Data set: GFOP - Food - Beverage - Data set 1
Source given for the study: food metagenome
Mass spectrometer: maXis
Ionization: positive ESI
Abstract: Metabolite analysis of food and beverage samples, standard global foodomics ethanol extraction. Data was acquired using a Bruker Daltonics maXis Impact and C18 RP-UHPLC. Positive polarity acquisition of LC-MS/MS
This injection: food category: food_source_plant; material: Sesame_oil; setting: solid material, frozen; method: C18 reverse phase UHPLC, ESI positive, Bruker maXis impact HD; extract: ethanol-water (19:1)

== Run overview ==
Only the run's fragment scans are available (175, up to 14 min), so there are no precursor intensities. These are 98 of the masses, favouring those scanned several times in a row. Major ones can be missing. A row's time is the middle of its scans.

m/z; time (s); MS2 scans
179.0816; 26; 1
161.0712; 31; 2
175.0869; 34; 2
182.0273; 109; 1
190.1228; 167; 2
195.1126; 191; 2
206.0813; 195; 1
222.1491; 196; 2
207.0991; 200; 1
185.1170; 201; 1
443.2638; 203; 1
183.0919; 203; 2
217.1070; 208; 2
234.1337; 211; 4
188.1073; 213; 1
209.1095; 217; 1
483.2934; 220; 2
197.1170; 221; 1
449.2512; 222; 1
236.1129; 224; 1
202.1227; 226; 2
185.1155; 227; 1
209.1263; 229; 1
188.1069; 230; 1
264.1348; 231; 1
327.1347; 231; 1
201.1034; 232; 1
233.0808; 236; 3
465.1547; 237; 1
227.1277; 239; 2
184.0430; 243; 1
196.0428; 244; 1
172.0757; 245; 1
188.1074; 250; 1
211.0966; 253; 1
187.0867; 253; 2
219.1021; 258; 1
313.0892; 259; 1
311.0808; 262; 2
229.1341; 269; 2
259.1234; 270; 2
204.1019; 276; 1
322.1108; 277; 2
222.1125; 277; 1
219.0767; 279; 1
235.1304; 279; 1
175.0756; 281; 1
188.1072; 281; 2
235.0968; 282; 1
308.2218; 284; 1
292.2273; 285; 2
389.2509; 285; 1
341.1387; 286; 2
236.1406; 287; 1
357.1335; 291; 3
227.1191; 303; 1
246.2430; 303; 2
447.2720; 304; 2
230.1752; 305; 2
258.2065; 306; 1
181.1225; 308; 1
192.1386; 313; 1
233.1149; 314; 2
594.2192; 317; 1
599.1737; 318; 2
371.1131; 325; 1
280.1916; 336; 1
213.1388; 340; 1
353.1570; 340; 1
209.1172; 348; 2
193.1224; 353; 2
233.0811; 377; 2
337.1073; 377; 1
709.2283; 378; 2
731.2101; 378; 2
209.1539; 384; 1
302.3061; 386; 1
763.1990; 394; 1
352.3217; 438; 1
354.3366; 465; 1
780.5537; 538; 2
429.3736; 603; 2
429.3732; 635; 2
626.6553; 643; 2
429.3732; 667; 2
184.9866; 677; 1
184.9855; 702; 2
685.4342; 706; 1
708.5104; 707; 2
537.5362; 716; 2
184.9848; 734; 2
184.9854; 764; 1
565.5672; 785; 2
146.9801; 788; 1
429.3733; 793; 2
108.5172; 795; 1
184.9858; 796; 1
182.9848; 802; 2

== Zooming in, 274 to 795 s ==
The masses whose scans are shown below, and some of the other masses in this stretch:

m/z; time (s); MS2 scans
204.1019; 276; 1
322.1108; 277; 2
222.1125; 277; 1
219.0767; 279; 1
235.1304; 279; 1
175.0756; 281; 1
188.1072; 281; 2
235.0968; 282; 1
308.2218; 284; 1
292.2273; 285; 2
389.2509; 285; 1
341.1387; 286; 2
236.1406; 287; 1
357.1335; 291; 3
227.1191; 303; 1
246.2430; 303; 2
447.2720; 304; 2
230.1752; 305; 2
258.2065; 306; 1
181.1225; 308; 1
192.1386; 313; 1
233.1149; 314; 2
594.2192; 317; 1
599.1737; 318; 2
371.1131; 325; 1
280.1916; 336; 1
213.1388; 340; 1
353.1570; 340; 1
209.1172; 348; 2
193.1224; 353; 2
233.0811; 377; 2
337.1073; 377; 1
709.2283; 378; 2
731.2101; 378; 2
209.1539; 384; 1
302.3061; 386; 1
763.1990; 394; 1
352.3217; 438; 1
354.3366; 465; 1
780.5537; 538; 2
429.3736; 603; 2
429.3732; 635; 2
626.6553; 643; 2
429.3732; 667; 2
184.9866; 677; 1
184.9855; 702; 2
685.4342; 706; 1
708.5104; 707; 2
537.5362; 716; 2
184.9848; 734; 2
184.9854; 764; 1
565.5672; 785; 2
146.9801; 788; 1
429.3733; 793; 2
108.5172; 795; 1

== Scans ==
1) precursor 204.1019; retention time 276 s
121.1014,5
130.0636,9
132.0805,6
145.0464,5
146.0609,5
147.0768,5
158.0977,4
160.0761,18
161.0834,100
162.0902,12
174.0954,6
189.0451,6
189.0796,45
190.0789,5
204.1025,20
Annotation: Ion formula C12H14NO2+; adduct and structure open. This scan alone may not settle the call.
Peaks:
  121.1014: C9H13+ (C3HNO2 lost)
  132.0805: C9H10N+ (C3H4O2 lost)
  146.0609: C9H8NO+ (C3H6O lost)
  160.0761: C10H10NO+ (C2H4O lost)
  161.0834: C10H11NO+•
  204.1025: C12H14NO2+ (precursor)

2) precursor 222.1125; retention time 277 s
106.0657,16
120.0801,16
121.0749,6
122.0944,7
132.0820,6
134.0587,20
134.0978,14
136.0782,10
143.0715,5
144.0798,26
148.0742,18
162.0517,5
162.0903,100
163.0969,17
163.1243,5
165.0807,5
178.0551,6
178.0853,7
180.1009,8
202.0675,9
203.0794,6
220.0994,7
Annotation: Best ion formula, uncertain: C12H16NO3+. Another ion of the same compound would help confirm this.

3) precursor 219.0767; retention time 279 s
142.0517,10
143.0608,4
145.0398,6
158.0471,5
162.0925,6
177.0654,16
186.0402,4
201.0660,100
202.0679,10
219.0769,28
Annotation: Likely formula C11H10N2O3 ([M+H]+, ion C11H11N2O3+).
Peaks:
  143.0608: C9H7N2+ (C2H4O3 lost)
  145.0398: C8H5N2O+ (C3H6O2 lost)
  177.0654: C9H9N2O2+ (C2H2O lost)
  201.0660: C11H9N2O2+ (H2O lost)
  219.0769: C11H11N2O3+ (precursor)

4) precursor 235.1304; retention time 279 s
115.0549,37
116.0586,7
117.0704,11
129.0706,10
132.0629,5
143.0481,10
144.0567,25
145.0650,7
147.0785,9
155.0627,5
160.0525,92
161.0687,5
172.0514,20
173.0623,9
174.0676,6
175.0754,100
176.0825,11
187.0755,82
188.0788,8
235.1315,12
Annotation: Best ion formula, uncertain: C14H19O3+.
Peaks:
  115.0549: C9H7+ (C5H12O3 lost)
  117.0704: C9H9+ (C5H10O3 lost)
  129.0706: C10H9+ (C4H10O3 lost)
  144.0567: C10H8O+•
  145.0650: C10H9O+ (C4H10O2 lost)
  160.0525: C10H8O2+•
  175.0754: C11H11O2+ (C3H8O lost)
  176.0825: C11H12O2+•
  187.0755: C12H11O2+
  235.1315: C14H19O3+ (precursor)

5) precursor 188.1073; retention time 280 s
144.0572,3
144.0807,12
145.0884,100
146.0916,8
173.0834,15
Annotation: Likely formula C12H13NO ([M+H]+, ion C12H14NO+).
Peaks:
  144.0807: C10H10N+ (C2H4O lost)
  145.0884: C10H11N+•
  173.0834: C11H11NO+•

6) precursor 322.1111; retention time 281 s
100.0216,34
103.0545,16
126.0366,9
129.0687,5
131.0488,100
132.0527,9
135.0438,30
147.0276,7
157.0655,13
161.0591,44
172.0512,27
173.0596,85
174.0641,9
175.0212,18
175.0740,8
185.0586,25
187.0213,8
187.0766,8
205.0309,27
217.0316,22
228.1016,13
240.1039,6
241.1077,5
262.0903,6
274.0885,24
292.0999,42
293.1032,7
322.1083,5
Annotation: Likely formula C16H19NO4S ([M+H]+, ion C16H20NO4S+).
Peaks:
  100.0216: C4H6NS+
  103.0545: C8H7+
  126.0366: C6H8NS+ (C10H12O4 lost)
  131.0488: C9H7O+ (C7H13NO3S lost)
  135.0438: C8H7O2+ (C8H13NO2S lost)
  157.0655: C11H9O+ (C5H11NO3S lost)
  161.0591: C10H9O2+ (C6H11NO2S lost)
  172.0512: C11H8O2+•
  173.0596: C11H9O2+ (C5H11NO2S lost)
  175.0212: C10H7OS+ (C6H13NO3 lost)
  187.0213: C11H7OS+ (C5H13NO3 lost)
  205.0309: C11H9O2S+ (C5H11NO2 lost)
  217.0316: C12H9O2S+ (C4H11NO2 lost)
  228.1016: C14H14NO2+ (C2H6O2S lost)
  262.0903: C14H16NO2S+ (C2H4O2 lost)
  292.0999: C15H18NO3S+ (CH2O lost)
  322.1083: C16H20NO4S+ (precursor)

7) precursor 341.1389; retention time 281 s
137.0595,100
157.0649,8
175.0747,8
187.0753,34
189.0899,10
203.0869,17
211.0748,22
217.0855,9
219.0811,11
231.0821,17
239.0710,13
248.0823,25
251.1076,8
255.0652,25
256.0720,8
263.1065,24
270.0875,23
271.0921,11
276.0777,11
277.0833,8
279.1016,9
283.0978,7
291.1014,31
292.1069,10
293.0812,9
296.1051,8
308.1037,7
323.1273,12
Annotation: Ion formula C20H21O5+; adduct and structure open.
Peaks:
  137.0595: C8H9O2+
  157.0649: C11H9O+ (C9H12O4 lost)
  175.0747: C11H11O2+ (C9H10O3 lost)
  187.0753: C12H11O2+ (C8H10O3 lost)
  211.0748: C14H11O2+ (C6H10O3 lost)
  217.0855: C13H13O3+ (C7H8O2 lost)
  219.0811: C16H11O+ (C4H10O4 lost)
  239.0710: C15H11O3+ (C5H10O2 lost)
  248.0823: C17H12O2+•
  251.1076: C17H15O2+ (C3H6O3 lost)
  255.0652: C15H11O4+ (C5H10O lost)
  263.1065: C18H15O2+ (C2H6O3 lost)
  276.0777: C18H12O3+•
  279.1016: C18H15O3+ (C2H6O2 lost)
  291.1014: C19H15O3+
  293.0812: C18H13O4+
  323.1273: C20H19O4+ (H2O lost)

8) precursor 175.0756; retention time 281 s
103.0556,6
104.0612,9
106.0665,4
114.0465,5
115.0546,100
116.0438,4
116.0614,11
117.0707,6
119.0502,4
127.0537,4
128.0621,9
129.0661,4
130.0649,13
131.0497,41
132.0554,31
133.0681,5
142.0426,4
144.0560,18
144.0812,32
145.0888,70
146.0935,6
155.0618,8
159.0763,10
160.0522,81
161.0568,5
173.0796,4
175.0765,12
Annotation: Ion formula C11H11O2+; adduct and structure open. This scan alone may not settle the call.
Peaks:
  115.0546: C9H7+ (C2H4O2 lost)
  116.0614: C9H8+•
  117.0707: C9H9+ (C2H2O2 lost)
  127.0537: C10H7+ (CH4O2 lost)
  131.0497: C9H7O+ (C2H4O lost)
  160.0522: C10H8O2+•
  175.0765: C11H11O2+ (precursor)
Possible structures (probability):
  Dehydrozingerone, COc1cc(C=CC(C)=O)ccc1O as [M+H-H2O]+: 0.22
  8-Methoxynaphthalene-1-ol, COc1cccc2cccc(O)c12 as [M+H]+: 0.05
  not listed: 0.73

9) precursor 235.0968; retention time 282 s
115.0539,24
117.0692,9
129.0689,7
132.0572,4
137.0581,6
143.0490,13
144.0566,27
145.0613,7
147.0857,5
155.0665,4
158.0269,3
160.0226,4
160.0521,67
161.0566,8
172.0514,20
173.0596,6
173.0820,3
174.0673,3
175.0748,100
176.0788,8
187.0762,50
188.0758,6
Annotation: Ion formula C13H15O4+; adduct and structure open.
Peaks:
  115.0539: C9H7+ (C4H8O4 lost)
  117.0692: C9H9+ (C4H6O4 lost)
  143.0490: C10H7O+ (C3H8O3 lost)
  144.0566: C10H8O+•
  160.0521: C10H8O2+•
  172.0514: C11H8O2+•
  173.0596: C11H9O2+ (C2H6O2 lost)
  175.0748: C11H11O2+ (C2H4O2 lost)
  187.0762: C12H11O2+ (CH4O2 lost)
Possible structures for C13H16O5 [M+H-H2O]+ (probability):
  COc1cc(C2OCC3C(O)OCC23)ccc1O (in silico): 0.11
  not listed: 0.89

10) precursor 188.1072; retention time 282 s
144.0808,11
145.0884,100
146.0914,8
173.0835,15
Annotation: Likely formula C12H13NO ([M+H]+, ion C12H14NO+).
Peaks:
  144.0808: C10H10N+ (C2H4O lost)
  145.0884: C10H11N+•
  173.0835: C11H11NO+•

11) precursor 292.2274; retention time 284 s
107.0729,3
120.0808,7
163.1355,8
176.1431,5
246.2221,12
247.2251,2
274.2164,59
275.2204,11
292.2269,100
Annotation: Likely formula C18H29NO2 ([M+H]+, ion C18H30NO2+).
Peaks:
  120.0808: C8H10N+ (C10H20O2 lost)
  163.1355: C11H17N+•
  176.1431: C12H18N+ (C6H12O2 lost)
  246.2221: C17H28N+ (CH2O2 lost)
  274.2164: C18H28NO+ (H2O lost)
  292.2269: C18H30NO2+ (precursor)

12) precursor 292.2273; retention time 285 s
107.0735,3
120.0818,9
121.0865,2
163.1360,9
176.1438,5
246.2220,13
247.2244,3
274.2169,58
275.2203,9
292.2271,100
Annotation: Likely formula C18H29NO2 ([M+H]+, ion C18H30NO2+).
Peaks:
  120.0818: C8H10N+ (C10H20O2 lost)
  163.1360: C11H17N+•
  176.1438: C12H18N+ (C6H12O2 lost)
  246.2220: C17H28N+ (CH2O2 lost)
  274.2169: C18H28NO+ (H2O lost)
  292.2271: C18H30NO2+ (precursor)

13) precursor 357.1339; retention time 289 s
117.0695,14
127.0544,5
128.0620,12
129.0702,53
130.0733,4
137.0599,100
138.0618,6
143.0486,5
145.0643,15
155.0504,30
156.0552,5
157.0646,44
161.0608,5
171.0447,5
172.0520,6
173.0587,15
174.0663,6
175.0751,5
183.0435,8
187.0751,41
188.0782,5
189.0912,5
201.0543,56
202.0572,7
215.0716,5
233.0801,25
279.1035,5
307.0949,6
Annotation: Likely formula C20H20O6 ([M+H]+, ion C20H21O6+).
Peaks:
  117.0695: C9H9+
  127.0544: C10H7+
  128.0620: C10H8+•
  129.0702: C10H9+
  137.0599: C8H9O2+
  143.0486: C10H7O+
  145.0643: C10H9O+
  157.0646: C11H9O+
  171.0447: C11H7O2+ (C9H14O4 lost)
  175.0751: C11H11O2+ (C9H10O4 lost)
  183.0435: C12H7O2+ (C8H14O4 lost)
  187.0751: C12H11O2+ (C8H10O4 lost)
  189.0912: C12H13O2+ (C8H8O4 lost)
  201.0543: C12H9O3+ (C8H12O3 lost)
  233.0801: C13H13O4+ (C7H8O2 lost)
Possible structures for C20H20O6 [M+H]+ (probability):
  Conidendrin, COc1cc(C2c3cc(O)c(OC)cc3CC3C(=O)OCC32)ccc1O: 0.27
  3,4-bis[(4-hydroxy-3-methoxyphenyl)methyl]-2H-furan-5-one, COc1cc(CC2=C(Cc3ccc(O)c(OC)c3)C(=O)OC2)ccc1O: 0.18
  C=C1C(=O)OCC1C(c1ccc(O)c(OC)c1)c1ccc(O)c(OC)c1: 0.17
  COc1cc(C2c3cc(O)c(OC)cc3C=C(CO)C2C=O)ccc1O: 0.06
  not listed: 0.32

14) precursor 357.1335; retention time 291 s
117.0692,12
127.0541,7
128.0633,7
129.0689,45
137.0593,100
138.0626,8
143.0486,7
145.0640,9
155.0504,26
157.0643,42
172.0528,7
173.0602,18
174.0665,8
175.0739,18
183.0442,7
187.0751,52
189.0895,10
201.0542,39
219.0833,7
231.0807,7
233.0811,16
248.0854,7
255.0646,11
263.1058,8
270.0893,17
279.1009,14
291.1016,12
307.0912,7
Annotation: Likely formula C20H20O6 ([M+H]+, ion C20H21O6+).
Peaks:
  117.0692: C9H9+
  127.0541: C10H7+
  129.0689: C10H9+
  137.0593: C8H9O2+
  143.0486: C10H7O+
  145.0640: C10H9O+
  157.0643: C11H9O+
  173.0602: C11H9O2+ (C9H12O4 lost)
  183.0442: C12H7O2+ (C8H14O4 lost)
  187.0751: C12H11O2+ (C8H10O4 lost)
  201.0542: C12H9O3+ (C8H12O3 lost)
  231.0807: C17H11O+
  233.0811: C13H13O4+ (C7H8O2 lost)
  255.0646: C15H11O4+ (C5H10O2 lost)
  263.1058: C18H15O2+ (C2H6O4 lost)
  270.0893: C16H14O4+•
  279.1009: C18H15O3+ (C2H6O3 lost)
  291.1016: C19H15O3+
Possible structures for C20H20O6 [M+H]+ (probability):
  Conidendrin, COc1cc(C2c3cc(O)c(OC)cc3CC3C(=O)OCC32)ccc1O: 0.27
  3,4-bis[(4-hydroxy-3-methoxyphenyl)methyl]-2H-furan-5-one, COc1cc(CC2=C(Cc3ccc(O)c(OC)c3)C(=O)OC2)ccc1O: 0.18
  C=C1C(=O)OCC1C(c1ccc(O)c(OC)c1)c1ccc(O)c(OC)c1: 0.17
  COc1cc(C2c3cc(O)c(OC)cc3C=C(CO)C2C=O)ccc1O: 0.06
  not listed: 0.32

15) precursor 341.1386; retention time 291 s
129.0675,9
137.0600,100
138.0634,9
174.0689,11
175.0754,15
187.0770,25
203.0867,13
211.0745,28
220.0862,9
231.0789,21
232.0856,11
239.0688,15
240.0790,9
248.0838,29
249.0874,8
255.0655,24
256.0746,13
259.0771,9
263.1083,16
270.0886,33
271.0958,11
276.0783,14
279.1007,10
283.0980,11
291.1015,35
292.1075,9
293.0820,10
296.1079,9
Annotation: Ion formula C20H21O5+; adduct and structure open.
Peaks:
  137.0600: C8H9O2+
  175.0754: C11H11O2+ (C9H10O3 lost)
  211.0745: C14H11O2+ (C6H10O3 lost)
  248.0838: C17H12O2+•
  255.0655: C15H11O4+ (C5H10O lost)
  270.0886: C16H14O4+•
  271.0958: C16H15O4+ (C4H6O lost)
  276.0783: C18H12O3+•
  279.1007: C18H15O3+ (C2H6O2 lost)
  291.1015: C19H15O3+

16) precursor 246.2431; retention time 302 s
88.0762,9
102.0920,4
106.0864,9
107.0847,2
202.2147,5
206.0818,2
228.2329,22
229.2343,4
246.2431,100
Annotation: Ion formula C14H32NO2+; adduct and structure open. Likely class: Fatty Acyls.
Peaks:
  107.0847: C8H11+
  228.2329: C14H30NO+ (H2O lost)
  246.2431: C14H32NO2+ (precursor)

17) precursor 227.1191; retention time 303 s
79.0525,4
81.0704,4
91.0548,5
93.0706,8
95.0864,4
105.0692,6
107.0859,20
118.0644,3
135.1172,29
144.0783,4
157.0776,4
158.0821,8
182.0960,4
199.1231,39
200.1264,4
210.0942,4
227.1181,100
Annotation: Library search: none. No confident formula. Precursor loses CO to 199.1231. Low-mass fragments fit 135.1172 C10H15+, 107.0859 C8H11+.

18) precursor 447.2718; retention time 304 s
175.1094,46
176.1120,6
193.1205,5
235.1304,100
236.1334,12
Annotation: Ion formula C24H40NaO6+; adduct and structure open.
Peaks:
  175.1094: C10H16NaO+
  193.1205: C10H18NaO2+
  235.1304: C12H20NaO3+

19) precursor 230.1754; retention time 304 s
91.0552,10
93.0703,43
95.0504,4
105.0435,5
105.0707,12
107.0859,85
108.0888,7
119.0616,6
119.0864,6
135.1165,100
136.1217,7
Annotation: Likely formula C12H20O3 ([M+NH4]+, ion C12H24NO3+).
Peaks:
  91.0552: C7H7+
  93.0703: C7H9+
  105.0707: C8H9+
  107.0859: C8H11+
  119.0864: C9H11+
  135.1165: C10H15+
Possible structures for C12H20O3 [M+NH4]+ (probability):
  CC(=O)OC1CC(C(C)(C)O)CC=C1C: 0.28
  CC(=O)OC1CC2C(CC1(C)O)C2(C)C: 0.03
  not listed: 0.69

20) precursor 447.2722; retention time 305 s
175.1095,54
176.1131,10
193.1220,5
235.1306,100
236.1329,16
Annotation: Appears at about the same time as scan 19, and the two masses fit one molecule, C12H20O3, as [M+NH4]+ there and [2M+Na]+ here. So this ion is probably C24H40NaO6+.
Peaks:
  175.1095: C10H16NaO+
  193.1220: C12H17O2+
  235.1306: C12H20NaO3+

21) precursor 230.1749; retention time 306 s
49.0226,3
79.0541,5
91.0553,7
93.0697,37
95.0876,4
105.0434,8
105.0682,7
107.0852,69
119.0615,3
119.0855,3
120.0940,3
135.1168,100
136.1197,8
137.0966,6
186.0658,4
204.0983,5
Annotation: Likely formula C12H20O3 ([M+NH4]+, ion C12H24NO3+).
Peaks:
  79.0541: C6H7+
  93.0697: C7H9+
  107.0852: C8H11+
  135.1168: C10H15+
  137.0966: C9H13O+
Possible structures for C12H20O3 [M+NH4]+ (probability):
  CC(=O)OC1CC(C(C)(C)O)CC=C1C: 0.28
  CC(=O)OC1CC2C(CC1(C)O)C2(C)C: 0.03
  not listed: 0.69

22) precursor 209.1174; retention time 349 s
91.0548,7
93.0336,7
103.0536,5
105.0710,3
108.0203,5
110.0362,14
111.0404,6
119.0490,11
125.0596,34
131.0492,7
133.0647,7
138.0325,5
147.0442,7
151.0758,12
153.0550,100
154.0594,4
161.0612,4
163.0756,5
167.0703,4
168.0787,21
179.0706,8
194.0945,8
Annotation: Likely formula C12H16O3 ([M+H]+, ion C12H17O3+). Likely class: Phenol ethers.
Peaks:
  91.0548: C7H7+ (C5H10O3 lost)
  93.0336: C6H5O+ (C6H12O2 lost)
  103.0536: C8H7+ (C4H10O3 lost)
  110.0362: C6H6O2+•
  119.0490: C8H7O+ (C4H10O2 lost)
  125.0596: C7H9O2+ (C5H8O lost)
  131.0492: C9H7O+
  133.0647: C9H9O+ (C3H8O2 lost)
  147.0442: C9H7O2+
  151.0758: C9H11O2+ (C3H6O lost)
  153.0550: C8H9O3+ (C4H8 lost)
  163.0756: C10H11O2+ (C2H6O lost)
  168.0787: C9H12O3+•
  179.0706: C10H11O3+ (C2H6 lost)
Possible structures for C12H16O3 [M+H]+ (probability):
  Elemicin, C=CCc1cc(OC)c(OC)c(OC)c1: 0.55
  gamma-Asarone, C=CCc1cc(OC)c(OC)cc1OC: 0.20
  not listed: 0.25

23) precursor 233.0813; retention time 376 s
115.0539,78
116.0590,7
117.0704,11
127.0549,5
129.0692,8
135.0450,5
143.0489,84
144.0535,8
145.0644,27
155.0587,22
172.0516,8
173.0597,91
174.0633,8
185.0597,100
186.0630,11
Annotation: Ion formula C13H13O4+; adduct and structure open.
Peaks:
  115.0539: C9H7+ (C4H6O4 lost)
  117.0704: C9H9+ (C4H4O4 lost)
  127.0549: C10H7+ (C3H6O4 lost)
  129.0692: C10H9+ (C3H4O4 lost)
  135.0450: C8H7O2+ (C5H6O2 lost)
  143.0489: C10H7O+ (C3H6O3 lost)
  145.0644: C10H9O+ (C3H4O3 lost)
  173.0597: C11H9O2+ (C2H4O2 lost)
  185.0597: C12H9O2+ (CH4O2 lost)

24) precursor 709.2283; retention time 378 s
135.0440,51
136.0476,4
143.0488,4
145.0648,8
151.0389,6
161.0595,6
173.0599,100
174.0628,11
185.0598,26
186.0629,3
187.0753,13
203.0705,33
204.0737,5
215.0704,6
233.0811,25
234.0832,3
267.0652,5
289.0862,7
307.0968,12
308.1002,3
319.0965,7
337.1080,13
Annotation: Ion formula C40H37O12+; adduct and structure open.
Peaks:
  135.0440: C8H7O2+
  145.0648: C10H9O+
  151.0389: C8H7O3+
  161.0595: C10H9O2+
  173.0599: C11H9O2+
  185.0598: C12H9O2+
  187.0753: C12H11O2+
  203.0705: C12H11O3+
  215.0704: C13H11O3+
  233.0811: C13H13O4+
  267.0652: C16H11O4+
  289.0862: C19H13O3+
  307.0968: C19H15O4+
  319.0965: C20H15O4+
  337.1080: C20H17O5+

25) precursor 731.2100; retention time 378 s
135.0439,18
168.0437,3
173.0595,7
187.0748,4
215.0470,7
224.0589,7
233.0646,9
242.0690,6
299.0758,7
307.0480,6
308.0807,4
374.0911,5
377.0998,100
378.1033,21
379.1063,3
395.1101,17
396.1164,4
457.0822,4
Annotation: Best ion formula, uncertain: C40H36NaO12+.
Peaks:
  135.0439: C8H7O2+
  173.0595: C11H9O2+
  187.0748: C12H11O2+
  215.0470: C14H8NaO+
  299.0758: C13H15O8+
  377.0998: C20H18NaO6+
  395.1101: C20H20NaO7+

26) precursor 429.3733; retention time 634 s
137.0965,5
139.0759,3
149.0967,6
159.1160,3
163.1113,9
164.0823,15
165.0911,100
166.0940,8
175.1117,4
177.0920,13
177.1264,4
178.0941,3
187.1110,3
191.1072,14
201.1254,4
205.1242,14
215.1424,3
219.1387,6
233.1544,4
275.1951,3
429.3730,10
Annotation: Ion formula C29H49O2+; adduct and structure open. Likely class: Prenol lipids.
Peaks:
  137.0965: C9H13O+
  149.0967: C10H13O+
  163.1113: C11H15O+
  164.0823: C10H12O2+•
  165.0911: C10H13O2+
  175.1117: C12H15O+
  177.0920: C11H13O2+
  191.1072: C12H15O2+
  219.1387: C14H19O2+
  429.3730: C29H49O2+ (precursor)
Possible structures for C29H48O2 [M+H]+ (probability):
  Cc1c(C)c2c(c(C)c1O)CCC(C)(C=CCC(C)CCCC(C)CCCC(C)C)O2: 0.26
  not listed: 0.74

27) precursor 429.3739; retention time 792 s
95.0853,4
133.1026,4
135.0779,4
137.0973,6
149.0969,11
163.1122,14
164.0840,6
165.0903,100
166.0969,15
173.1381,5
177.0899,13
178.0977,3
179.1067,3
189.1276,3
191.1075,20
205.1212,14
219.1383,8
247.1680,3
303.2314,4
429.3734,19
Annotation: Ion formula C29H49O2+; adduct and structure open. Likely class: Prenol lipids.
Peaks:
  149.0969: C10H13O+
  163.1122: C11H15O+
  165.0903: C10H13O2+
  191.1075: C12H15O2+
  219.1383: C14H19O2+
  429.3734: C29H49O2+ (precursor)
Possible structures for C29H48O2 [M+H]+ (probability):
  Cc1c(C)c2c(c(C)c1O)CCC(C)(C=CCC(C)CCCC(C)CCCC(C)C)O2: 0.26
  not listed: 0.74

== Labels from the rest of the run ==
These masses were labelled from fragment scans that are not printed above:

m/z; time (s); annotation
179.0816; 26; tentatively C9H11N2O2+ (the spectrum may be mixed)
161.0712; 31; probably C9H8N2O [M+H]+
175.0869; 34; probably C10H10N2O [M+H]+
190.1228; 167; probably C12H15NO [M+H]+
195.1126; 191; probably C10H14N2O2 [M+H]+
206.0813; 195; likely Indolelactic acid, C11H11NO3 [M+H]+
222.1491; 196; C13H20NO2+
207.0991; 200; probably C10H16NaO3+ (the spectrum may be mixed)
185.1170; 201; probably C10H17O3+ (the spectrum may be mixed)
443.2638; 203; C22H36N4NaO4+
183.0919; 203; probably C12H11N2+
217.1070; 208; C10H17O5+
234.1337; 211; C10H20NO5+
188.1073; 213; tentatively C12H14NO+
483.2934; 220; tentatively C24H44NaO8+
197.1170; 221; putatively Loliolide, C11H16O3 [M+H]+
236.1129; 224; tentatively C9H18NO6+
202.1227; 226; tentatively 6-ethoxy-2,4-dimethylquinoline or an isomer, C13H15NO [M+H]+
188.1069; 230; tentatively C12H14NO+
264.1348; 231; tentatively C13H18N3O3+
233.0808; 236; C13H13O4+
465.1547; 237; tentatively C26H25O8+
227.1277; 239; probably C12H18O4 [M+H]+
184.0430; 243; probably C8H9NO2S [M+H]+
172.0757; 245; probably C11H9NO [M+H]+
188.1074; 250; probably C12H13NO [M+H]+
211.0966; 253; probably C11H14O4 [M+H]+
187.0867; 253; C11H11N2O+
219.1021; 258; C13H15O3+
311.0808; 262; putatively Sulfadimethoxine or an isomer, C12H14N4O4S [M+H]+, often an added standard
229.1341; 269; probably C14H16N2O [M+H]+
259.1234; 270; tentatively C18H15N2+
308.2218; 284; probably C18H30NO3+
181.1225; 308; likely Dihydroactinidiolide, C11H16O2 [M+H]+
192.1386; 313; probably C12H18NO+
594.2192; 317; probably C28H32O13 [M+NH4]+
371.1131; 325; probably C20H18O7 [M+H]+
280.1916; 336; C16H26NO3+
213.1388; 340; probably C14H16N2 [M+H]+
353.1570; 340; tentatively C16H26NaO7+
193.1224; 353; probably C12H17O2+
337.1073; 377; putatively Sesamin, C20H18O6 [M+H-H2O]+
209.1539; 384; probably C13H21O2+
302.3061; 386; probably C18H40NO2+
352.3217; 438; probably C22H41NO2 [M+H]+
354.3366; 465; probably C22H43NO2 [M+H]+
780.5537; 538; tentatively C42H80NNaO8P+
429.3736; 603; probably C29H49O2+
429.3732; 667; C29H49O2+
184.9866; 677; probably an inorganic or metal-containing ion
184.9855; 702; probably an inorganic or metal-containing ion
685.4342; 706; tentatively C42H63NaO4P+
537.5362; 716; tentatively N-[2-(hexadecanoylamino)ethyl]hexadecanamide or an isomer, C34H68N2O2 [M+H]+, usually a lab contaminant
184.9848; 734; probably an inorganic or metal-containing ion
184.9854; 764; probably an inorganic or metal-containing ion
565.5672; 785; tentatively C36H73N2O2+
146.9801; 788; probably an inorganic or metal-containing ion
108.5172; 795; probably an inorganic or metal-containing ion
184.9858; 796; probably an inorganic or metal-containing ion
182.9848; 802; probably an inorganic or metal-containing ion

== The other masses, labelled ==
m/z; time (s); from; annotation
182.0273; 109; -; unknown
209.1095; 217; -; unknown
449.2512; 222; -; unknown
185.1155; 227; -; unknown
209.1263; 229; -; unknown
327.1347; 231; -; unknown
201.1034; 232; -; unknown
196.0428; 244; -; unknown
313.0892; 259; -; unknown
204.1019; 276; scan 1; probably C12H14NO2+
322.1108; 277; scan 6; probably C16H19NO4S [M+H]+
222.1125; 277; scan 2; tentatively C12H16NO3+
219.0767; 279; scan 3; probably C11H10N2O3 [M+H]+
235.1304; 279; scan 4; tentatively C14H19O3+
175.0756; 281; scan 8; probably C11H11O2+
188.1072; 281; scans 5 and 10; probably C12H13NO [M+H]+
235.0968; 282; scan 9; C13H15O4+
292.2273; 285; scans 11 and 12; probably C18H29NO2 [M+H]+
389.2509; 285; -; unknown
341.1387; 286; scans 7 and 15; C20H21O5+
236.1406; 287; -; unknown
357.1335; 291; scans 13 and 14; probably C20H20O6 [M+H]+
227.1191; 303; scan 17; unknown
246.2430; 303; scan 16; C14H32NO2+
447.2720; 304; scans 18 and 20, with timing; probably [2M+Na]+ of the molecule that gives 230.1752 (C12H20O3)
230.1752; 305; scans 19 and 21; probably C12H20O3 [M+NH4]+
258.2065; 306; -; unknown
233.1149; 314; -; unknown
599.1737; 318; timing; probably [M+Na]+ of the molecule that gives 594.2192 (C28H32O13)
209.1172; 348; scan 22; probably C12H16O3 [M+H]+
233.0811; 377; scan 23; C13H13O4+
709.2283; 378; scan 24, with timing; probably [2M+H]+ of the molecule that gives 337.1073 (putatively Sesamin)
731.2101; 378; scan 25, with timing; probably [2M+Na]+ of the molecule that gives 337.1073 (putatively Sesamin)
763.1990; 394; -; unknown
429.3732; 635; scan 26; C29H49O2+
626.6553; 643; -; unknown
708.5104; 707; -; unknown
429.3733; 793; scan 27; C29H49O2+

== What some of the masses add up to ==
- At 305 s, 2 masses probably come from one molecule, C12H20O3: 230.1752 [M+NH4]+ and 447.2720 [2M+Na]+.
- At 317 s, 2 masses probably come from one molecule, C28H32O13: 594.2192 [M+NH4]+ and 599.1737 [M+Na]+.
- At 377 s, 3 masses probably come from one molecule, putatively Sesamin (C20H18O6): 337.1073 [M+H-H2O]+, 709.2283 [2M+H]+ and 731.2101 [2M+Na]+.